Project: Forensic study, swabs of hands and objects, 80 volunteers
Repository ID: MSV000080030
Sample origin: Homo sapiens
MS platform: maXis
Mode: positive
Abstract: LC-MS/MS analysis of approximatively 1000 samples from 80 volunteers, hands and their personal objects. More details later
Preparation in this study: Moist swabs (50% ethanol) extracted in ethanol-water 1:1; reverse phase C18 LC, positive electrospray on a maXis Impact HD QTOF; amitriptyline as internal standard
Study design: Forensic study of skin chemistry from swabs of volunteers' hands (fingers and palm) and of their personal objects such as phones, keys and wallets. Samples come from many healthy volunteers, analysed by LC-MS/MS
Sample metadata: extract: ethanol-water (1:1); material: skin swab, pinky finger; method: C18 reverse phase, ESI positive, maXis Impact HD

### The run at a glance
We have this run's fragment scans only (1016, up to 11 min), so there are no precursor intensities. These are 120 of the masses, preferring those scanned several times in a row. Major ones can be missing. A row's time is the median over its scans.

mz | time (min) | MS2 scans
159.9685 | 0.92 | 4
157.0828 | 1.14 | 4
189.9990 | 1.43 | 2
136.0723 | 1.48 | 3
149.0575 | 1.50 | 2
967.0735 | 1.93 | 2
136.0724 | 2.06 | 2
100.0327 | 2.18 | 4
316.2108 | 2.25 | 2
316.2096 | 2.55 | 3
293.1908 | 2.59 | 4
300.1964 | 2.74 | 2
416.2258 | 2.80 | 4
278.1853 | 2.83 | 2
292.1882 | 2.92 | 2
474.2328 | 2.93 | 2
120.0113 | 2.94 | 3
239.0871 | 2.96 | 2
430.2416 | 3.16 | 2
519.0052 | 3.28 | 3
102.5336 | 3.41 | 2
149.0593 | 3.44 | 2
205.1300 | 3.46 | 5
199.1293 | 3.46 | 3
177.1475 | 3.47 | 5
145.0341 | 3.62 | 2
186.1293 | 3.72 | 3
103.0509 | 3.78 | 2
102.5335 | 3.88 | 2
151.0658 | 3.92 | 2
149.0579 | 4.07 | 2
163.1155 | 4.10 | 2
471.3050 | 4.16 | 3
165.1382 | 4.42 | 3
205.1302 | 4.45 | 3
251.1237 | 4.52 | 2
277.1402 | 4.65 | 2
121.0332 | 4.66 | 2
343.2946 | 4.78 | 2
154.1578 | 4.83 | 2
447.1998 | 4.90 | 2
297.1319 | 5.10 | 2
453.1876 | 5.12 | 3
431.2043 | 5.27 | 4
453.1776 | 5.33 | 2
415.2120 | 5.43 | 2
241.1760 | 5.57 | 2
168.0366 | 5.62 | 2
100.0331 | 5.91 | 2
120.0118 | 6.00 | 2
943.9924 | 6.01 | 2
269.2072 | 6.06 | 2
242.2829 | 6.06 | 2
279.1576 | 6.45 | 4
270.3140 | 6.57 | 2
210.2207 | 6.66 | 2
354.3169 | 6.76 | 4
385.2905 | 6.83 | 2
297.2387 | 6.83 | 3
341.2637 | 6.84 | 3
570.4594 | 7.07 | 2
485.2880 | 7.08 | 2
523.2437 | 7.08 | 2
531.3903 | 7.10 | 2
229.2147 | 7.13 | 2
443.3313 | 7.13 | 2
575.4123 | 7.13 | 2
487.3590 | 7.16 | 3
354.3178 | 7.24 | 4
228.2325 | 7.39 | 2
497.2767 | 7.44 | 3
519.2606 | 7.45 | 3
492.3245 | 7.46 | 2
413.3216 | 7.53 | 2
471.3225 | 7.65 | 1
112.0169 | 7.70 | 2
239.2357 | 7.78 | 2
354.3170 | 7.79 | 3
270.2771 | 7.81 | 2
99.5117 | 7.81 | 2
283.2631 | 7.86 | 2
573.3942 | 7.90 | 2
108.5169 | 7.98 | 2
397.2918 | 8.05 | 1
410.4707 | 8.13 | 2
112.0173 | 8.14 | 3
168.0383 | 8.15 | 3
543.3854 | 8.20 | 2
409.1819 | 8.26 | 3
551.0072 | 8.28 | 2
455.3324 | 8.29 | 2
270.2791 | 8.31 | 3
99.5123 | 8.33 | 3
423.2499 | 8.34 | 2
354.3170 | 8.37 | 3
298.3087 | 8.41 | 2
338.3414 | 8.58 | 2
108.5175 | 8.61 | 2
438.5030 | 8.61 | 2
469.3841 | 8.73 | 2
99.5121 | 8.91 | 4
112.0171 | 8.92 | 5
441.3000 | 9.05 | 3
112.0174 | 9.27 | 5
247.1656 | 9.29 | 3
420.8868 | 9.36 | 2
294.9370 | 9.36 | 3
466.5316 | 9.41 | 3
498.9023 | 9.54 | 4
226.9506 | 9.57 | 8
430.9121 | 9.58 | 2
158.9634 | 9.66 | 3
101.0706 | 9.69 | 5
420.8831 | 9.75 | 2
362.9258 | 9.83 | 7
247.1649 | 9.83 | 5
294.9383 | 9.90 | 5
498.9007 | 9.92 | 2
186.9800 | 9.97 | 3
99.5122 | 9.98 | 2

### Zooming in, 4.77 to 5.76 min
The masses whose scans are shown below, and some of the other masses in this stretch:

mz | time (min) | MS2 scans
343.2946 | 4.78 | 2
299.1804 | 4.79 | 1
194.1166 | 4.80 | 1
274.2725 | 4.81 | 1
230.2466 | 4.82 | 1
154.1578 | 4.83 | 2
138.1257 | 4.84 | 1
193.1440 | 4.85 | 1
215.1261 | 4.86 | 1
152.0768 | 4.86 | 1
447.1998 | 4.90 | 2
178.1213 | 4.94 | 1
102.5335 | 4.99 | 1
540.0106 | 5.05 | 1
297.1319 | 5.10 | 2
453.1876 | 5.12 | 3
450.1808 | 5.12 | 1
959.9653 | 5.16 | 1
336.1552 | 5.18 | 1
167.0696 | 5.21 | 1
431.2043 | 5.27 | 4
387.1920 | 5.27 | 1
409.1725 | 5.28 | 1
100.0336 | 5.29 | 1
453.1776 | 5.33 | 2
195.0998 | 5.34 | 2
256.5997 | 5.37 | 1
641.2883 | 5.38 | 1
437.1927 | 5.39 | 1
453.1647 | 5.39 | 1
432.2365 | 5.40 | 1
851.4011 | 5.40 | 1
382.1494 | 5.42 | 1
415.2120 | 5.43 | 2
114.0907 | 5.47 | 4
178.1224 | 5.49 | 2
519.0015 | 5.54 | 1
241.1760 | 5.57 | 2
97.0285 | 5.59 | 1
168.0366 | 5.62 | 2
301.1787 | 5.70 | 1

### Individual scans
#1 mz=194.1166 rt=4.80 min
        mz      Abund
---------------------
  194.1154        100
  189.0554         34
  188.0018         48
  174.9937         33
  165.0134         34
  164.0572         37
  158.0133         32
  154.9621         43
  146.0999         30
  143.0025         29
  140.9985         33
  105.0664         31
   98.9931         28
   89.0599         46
C11H16NO2+; most likely C11H15NO2 as [M+H]+. No structure assigned. Much of the strong signal is not assigned to this ion.

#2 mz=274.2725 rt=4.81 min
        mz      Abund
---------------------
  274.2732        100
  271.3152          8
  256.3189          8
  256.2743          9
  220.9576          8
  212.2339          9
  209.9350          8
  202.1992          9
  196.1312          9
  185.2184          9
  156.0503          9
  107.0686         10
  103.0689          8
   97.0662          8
Best ion formula, uncertain: C16H36NO2+.

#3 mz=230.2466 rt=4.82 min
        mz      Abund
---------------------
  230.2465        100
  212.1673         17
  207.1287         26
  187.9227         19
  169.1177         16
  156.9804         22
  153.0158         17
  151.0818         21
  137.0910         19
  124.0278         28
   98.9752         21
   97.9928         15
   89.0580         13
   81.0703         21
Best ion formula, uncertain: C14H32NO+. Much of the strong signal is not assigned to this ion.

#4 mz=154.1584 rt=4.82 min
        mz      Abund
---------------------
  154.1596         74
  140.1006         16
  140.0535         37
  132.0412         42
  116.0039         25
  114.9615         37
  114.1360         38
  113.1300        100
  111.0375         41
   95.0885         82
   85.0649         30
The ion is C10H20N+. This scan alone may not settle the call. Much of the strong signal is not assigned to this ion.

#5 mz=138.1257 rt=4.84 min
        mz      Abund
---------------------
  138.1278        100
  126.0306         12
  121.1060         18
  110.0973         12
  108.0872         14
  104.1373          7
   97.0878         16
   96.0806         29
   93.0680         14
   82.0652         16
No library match. No confident formula. Neutral losses: H2S to 104.1373, C2H7N to 93.0680. Fragments with one fitting formula: 96.0806 C6H10N+.

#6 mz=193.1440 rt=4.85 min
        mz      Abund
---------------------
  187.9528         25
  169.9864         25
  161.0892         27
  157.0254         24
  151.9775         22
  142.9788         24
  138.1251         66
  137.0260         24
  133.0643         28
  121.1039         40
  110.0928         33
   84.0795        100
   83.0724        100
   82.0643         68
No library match. No confident formula. Fragments with one fitting formula: 84.0795 C5H10N+, 82.0643 C5H8N+. Commonly read as 84.0795 (lysine or pipecolate immonium), though other structures fit.

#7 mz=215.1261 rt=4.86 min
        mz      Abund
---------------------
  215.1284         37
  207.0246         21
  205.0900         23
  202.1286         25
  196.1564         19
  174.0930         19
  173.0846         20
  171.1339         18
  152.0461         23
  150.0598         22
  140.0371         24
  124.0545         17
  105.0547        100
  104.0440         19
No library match. Ranked ion formulas (unconfirmed): C11H19O4+ 0.15. Fragments with one fitting formula: 105.0547 C4H9O3+.

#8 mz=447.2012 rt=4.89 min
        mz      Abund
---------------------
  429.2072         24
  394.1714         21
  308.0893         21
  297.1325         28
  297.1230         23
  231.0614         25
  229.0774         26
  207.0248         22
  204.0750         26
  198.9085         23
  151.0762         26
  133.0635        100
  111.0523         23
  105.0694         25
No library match. No confident formula. Fragments with one fitting formula: 105.0694 C8H9+.

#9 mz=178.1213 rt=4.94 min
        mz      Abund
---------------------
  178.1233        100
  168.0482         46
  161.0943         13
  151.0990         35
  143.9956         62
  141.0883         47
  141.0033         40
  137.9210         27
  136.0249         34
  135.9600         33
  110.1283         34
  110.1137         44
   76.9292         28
Best ion formula, uncertain: C11H16NO+. This scan alone may not settle the call. Much of the strong signal is not assigned to this ion.

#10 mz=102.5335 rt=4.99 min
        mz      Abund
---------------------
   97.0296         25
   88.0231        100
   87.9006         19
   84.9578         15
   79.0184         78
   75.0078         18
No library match. No confident formula.

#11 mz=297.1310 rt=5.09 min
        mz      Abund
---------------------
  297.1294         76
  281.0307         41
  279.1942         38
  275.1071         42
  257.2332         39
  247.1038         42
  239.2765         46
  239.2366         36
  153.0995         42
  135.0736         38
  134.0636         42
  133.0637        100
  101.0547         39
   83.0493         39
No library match. No confident formula.

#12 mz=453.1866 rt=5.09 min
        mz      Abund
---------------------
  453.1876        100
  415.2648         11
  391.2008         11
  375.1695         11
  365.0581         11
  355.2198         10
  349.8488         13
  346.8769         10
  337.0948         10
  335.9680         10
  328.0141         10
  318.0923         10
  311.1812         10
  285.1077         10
Best ion formula, uncertain: C24H30NaO7+. This ion alone may not settle the call.

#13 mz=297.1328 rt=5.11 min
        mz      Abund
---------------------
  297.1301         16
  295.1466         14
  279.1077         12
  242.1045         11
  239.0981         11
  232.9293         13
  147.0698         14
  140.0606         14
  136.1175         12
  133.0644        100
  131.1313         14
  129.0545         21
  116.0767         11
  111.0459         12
Best ion formula, uncertain: C15H21O6+. Much of the strong signal is not assigned to this ion.

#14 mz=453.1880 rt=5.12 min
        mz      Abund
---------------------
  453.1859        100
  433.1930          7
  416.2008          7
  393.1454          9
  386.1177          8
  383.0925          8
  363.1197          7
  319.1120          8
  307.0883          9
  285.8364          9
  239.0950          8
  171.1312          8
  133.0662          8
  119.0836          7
Best ion formula, uncertain: C24H30NaO7+. This ion alone may not settle the call.

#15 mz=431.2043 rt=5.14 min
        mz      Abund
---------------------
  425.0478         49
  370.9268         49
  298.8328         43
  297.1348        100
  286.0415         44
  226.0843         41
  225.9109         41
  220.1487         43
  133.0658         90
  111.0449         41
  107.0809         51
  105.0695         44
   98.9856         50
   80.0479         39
Best ion formula, uncertain: C24H31O7+. This scan alone may not settle the call. Much of the strong signal is not assigned to this ion.

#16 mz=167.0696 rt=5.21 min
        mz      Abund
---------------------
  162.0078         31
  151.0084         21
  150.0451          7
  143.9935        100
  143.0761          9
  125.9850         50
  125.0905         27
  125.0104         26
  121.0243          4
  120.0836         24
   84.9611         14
Best ion formula, uncertain: C9H11O3+. This spectrum alone may not be enough to confirm it. Much of the strong signal is not assigned to this ion.

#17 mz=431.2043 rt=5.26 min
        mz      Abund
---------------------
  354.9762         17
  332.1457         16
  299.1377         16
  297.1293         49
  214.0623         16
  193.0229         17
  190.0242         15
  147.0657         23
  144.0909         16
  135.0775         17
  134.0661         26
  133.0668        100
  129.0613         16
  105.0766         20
Best ion formula, uncertain: C24H31O7+. This scan alone may not settle the call. Much of the strong signal is not assigned to this ion.

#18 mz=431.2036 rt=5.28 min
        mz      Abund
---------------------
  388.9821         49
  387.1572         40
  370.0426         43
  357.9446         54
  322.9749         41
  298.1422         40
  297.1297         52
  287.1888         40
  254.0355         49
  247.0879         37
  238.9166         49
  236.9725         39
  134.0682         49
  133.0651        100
Best ion formula, uncertain: C24H31O7+. This scan alone may not settle the call. Much of the strong signal is not assigned to this ion.

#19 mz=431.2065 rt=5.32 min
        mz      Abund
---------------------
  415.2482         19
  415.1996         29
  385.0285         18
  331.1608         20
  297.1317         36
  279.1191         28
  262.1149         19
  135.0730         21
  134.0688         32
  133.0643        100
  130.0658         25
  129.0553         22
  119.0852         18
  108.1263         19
Best ion formula, uncertain: C24H31O7+. This scan alone may not settle the call. Much of the strong signal is not assigned to this ion.

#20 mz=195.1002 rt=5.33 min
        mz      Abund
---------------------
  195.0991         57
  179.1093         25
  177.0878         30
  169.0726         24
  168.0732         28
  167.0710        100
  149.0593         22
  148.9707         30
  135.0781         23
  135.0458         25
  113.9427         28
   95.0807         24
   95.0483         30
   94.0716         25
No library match. No confident formula. Neutral losses: C2H6O to 149.0593, C2H4O2 to 135.0781.

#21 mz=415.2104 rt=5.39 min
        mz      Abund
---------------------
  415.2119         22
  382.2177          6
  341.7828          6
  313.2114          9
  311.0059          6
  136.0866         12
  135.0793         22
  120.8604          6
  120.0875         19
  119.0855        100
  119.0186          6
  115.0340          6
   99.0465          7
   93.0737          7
C24H31O6+; most likely C24H30O6 as [M+H]+. No structure assigned. Estimated probability 0.79.
Peak assignments: m/z 119.0855 C9H11+; m/z 135.0793 C9H11O+; m/z 415.2119 precursor

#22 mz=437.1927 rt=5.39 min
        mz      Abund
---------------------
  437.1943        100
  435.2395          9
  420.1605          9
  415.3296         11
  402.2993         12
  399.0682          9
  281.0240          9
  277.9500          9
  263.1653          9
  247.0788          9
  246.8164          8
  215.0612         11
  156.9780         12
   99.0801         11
Appears at about the same time as scan 21, and together they fit one molecule, C24H30O6, as [M+H]+ there and [M+Na]+ here. The ion is then C24H30NaO6+.

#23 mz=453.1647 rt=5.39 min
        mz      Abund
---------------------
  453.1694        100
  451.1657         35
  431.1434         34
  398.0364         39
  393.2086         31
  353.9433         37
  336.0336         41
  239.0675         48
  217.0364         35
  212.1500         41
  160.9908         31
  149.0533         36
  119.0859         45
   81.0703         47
Comes out with scan 21, and together they fit one molecule, C24H30O6, as [M+H]+ there and [M+K]+ here. That would make the ion C24H30KO6+.

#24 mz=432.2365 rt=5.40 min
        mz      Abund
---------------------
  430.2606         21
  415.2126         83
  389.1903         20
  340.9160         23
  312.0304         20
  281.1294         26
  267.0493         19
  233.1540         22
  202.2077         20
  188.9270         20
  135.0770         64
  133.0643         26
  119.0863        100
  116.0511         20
Elutes with scan 21, and the two masses fit one molecule, C24H30O6, as [M+H]+ there and [M+NH4]+ here. The ion is then C24H34NO6+.

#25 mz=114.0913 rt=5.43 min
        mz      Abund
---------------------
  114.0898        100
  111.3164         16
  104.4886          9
The ion is C6H12NO+. This scan alone may not settle the call.

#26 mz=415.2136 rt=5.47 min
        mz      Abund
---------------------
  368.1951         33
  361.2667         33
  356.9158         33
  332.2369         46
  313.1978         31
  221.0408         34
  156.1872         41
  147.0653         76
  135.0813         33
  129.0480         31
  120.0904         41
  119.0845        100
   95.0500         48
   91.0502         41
Best ion formula, uncertain: C24H31O6+. This scan alone may not settle the call. Much of the strong signal is not assigned to this ion.

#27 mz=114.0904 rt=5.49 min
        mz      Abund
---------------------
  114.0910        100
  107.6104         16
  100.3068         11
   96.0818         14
The ion is C6H12NO+. This scan alone may not settle the call.

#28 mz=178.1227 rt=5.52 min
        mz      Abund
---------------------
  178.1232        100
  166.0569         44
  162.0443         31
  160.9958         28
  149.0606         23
Best ion formula, uncertain: C11H16NO+. This scan alone may not settle the call.

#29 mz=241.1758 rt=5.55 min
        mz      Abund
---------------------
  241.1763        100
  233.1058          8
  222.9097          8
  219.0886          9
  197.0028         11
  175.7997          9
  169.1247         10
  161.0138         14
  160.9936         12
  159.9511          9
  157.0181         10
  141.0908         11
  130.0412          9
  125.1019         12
Best ion formula, uncertain: C12H26NaO3+. This ion alone may not settle the call.

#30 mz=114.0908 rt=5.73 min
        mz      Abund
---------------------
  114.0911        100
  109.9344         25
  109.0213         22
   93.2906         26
The ion is C6H12NO+. This scan alone may not settle the call.

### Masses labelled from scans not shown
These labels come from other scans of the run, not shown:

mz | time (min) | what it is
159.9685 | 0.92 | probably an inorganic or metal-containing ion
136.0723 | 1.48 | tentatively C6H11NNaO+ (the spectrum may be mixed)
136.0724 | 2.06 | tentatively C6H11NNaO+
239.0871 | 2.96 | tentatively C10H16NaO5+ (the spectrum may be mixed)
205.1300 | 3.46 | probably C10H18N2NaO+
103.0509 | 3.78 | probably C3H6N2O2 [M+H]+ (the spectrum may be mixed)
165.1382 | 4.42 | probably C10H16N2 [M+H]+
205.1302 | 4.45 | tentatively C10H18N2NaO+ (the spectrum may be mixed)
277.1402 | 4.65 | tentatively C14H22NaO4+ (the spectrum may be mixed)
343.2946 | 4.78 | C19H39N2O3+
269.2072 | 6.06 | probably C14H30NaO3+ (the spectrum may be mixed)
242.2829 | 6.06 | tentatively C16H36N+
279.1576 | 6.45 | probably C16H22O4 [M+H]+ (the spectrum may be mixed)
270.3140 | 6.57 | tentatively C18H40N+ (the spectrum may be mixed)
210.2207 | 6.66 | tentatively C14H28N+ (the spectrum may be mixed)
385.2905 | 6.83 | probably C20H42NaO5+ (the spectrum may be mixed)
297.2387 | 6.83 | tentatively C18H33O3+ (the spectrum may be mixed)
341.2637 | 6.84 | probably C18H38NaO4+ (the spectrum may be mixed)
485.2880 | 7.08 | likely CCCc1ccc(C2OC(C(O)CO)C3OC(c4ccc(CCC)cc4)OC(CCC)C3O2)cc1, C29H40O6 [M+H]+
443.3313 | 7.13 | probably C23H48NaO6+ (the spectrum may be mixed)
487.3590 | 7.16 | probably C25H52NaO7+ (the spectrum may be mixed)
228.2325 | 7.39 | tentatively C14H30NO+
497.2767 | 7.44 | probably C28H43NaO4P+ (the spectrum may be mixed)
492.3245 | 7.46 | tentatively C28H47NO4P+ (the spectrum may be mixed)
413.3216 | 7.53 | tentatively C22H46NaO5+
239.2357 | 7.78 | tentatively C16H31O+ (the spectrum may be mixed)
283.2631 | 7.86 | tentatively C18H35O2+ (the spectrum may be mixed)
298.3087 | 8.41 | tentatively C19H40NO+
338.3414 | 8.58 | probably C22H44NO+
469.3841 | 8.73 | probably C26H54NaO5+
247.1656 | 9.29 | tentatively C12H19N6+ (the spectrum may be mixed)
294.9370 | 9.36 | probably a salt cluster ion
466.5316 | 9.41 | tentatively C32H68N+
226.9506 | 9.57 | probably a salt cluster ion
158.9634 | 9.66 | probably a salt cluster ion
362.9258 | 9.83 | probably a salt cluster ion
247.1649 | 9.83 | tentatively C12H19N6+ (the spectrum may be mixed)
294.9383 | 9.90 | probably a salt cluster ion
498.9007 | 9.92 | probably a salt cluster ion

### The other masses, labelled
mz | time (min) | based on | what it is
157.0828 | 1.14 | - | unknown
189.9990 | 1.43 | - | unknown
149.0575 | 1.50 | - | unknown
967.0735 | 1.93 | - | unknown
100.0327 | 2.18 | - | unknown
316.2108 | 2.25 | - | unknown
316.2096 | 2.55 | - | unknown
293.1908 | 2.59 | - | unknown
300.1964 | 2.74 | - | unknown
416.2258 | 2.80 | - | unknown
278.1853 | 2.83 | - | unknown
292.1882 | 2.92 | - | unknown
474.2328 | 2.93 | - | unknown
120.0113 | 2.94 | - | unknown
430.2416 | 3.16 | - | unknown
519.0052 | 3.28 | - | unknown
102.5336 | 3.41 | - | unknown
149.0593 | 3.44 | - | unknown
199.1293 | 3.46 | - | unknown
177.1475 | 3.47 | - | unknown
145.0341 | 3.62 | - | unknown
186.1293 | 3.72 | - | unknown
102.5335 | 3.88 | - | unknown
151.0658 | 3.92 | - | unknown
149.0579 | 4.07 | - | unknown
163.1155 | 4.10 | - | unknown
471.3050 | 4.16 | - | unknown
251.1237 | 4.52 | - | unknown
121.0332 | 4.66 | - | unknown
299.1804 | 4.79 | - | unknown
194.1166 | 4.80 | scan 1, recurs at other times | probably C11H15NO2 [M+H]+ (the spectrum may be mixed) (perhaps background, or a peak's tail)
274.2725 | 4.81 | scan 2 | tentatively C16H36NO2+
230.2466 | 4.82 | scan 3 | tentatively C14H32NO+ (the spectrum may be mixed)
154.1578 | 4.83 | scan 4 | probably C10H20N+ (the spectrum may be mixed)
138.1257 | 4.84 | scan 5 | unknown
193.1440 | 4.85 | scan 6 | unknown
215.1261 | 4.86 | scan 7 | unknown
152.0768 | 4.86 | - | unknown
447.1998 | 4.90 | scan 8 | unknown
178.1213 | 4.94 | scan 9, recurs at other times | tentatively C11H16NO+ (the spectrum may be mixed) (perhaps background, or a peak's tail)
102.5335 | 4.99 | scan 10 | unknown
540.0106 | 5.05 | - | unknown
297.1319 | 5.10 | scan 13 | tentatively C15H21O6+ (the spectrum may be mixed)
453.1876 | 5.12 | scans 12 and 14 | tentatively C24H30NaO7+
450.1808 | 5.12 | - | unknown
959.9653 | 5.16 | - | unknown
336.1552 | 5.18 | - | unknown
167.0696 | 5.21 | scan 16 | tentatively C9H11O3+ (the spectrum may be mixed)
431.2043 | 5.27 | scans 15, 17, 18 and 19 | tentatively C24H31O7+ (the spectrum may be mixed)
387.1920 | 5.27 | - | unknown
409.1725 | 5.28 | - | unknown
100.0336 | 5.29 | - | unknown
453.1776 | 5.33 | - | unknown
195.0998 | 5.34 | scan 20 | unknown
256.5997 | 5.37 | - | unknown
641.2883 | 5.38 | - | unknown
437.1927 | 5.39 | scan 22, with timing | probably [M+Na]+ of the molecule that gives 415.2120 (C24H30O6)
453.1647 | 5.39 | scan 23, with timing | probably [M+K]+ of the molecule that gives 415.2120 (C24H30O6)
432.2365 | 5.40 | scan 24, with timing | probably [M+NH4]+ of the molecule that gives 415.2120 (C24H30O6)
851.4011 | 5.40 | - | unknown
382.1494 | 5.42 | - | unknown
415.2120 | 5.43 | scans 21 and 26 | probably C24H30O6 [M+H]+
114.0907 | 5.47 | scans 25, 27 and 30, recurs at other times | probably C6H12NO+ (perhaps background, or a peak's tail)
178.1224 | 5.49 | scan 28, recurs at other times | tentatively C11H16NO+ (perhaps background, or a peak's tail)
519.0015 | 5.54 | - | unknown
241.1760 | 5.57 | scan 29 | tentatively C12H26NaO3+
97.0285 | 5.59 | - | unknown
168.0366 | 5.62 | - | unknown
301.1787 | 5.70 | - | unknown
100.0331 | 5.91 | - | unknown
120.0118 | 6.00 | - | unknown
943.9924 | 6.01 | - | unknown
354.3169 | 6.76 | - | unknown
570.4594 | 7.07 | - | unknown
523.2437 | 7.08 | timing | probably [M+K]+ of the molecule that gives 485.2880 (C29H40O6)
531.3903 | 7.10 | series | probably an ethoxylated polymer, one of a series with steps of C2H4O
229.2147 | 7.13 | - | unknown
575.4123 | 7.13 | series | probably an ethoxylated polymer, one of a series with steps of C2H4O
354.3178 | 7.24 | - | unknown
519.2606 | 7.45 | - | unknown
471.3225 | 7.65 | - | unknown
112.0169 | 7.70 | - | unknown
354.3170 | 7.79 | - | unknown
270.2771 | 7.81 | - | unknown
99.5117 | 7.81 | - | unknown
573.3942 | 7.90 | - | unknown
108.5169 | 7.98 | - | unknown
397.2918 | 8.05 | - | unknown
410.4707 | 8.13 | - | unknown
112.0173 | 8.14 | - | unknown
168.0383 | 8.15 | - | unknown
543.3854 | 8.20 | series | probably an ethoxylated polymer, one of a series with steps of C2H4O
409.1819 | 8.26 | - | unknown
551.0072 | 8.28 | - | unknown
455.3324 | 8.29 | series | probably an ethoxylated polymer, one of a series with steps of C2H4O
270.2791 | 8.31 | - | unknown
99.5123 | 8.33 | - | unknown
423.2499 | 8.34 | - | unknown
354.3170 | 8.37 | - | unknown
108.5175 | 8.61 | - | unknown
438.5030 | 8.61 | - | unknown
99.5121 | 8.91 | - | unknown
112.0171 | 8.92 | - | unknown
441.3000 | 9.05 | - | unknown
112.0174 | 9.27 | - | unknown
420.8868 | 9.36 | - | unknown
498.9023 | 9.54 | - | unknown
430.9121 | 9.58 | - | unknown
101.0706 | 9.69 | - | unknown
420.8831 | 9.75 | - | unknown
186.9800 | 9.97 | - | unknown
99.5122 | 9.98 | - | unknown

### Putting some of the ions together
- At 5.43 min, 4 masses probably come from one molecule, C24H30O6: 415.2120 [M+H]+, 437.1927 [M+Na]+, 432.2365 [M+NH4]+ and 453.1647 [M+K]+.
- At 7.08 min, 2 masses probably come from one molecule, likely CCCc1ccc(C2OC(C(O)CO)C3OC(c4ccc(CCC)cc4)OC(CCC)C3O2)cc1 (C29H40O6): 485.2880 [M+H]+ and 523.2437 [M+K]+.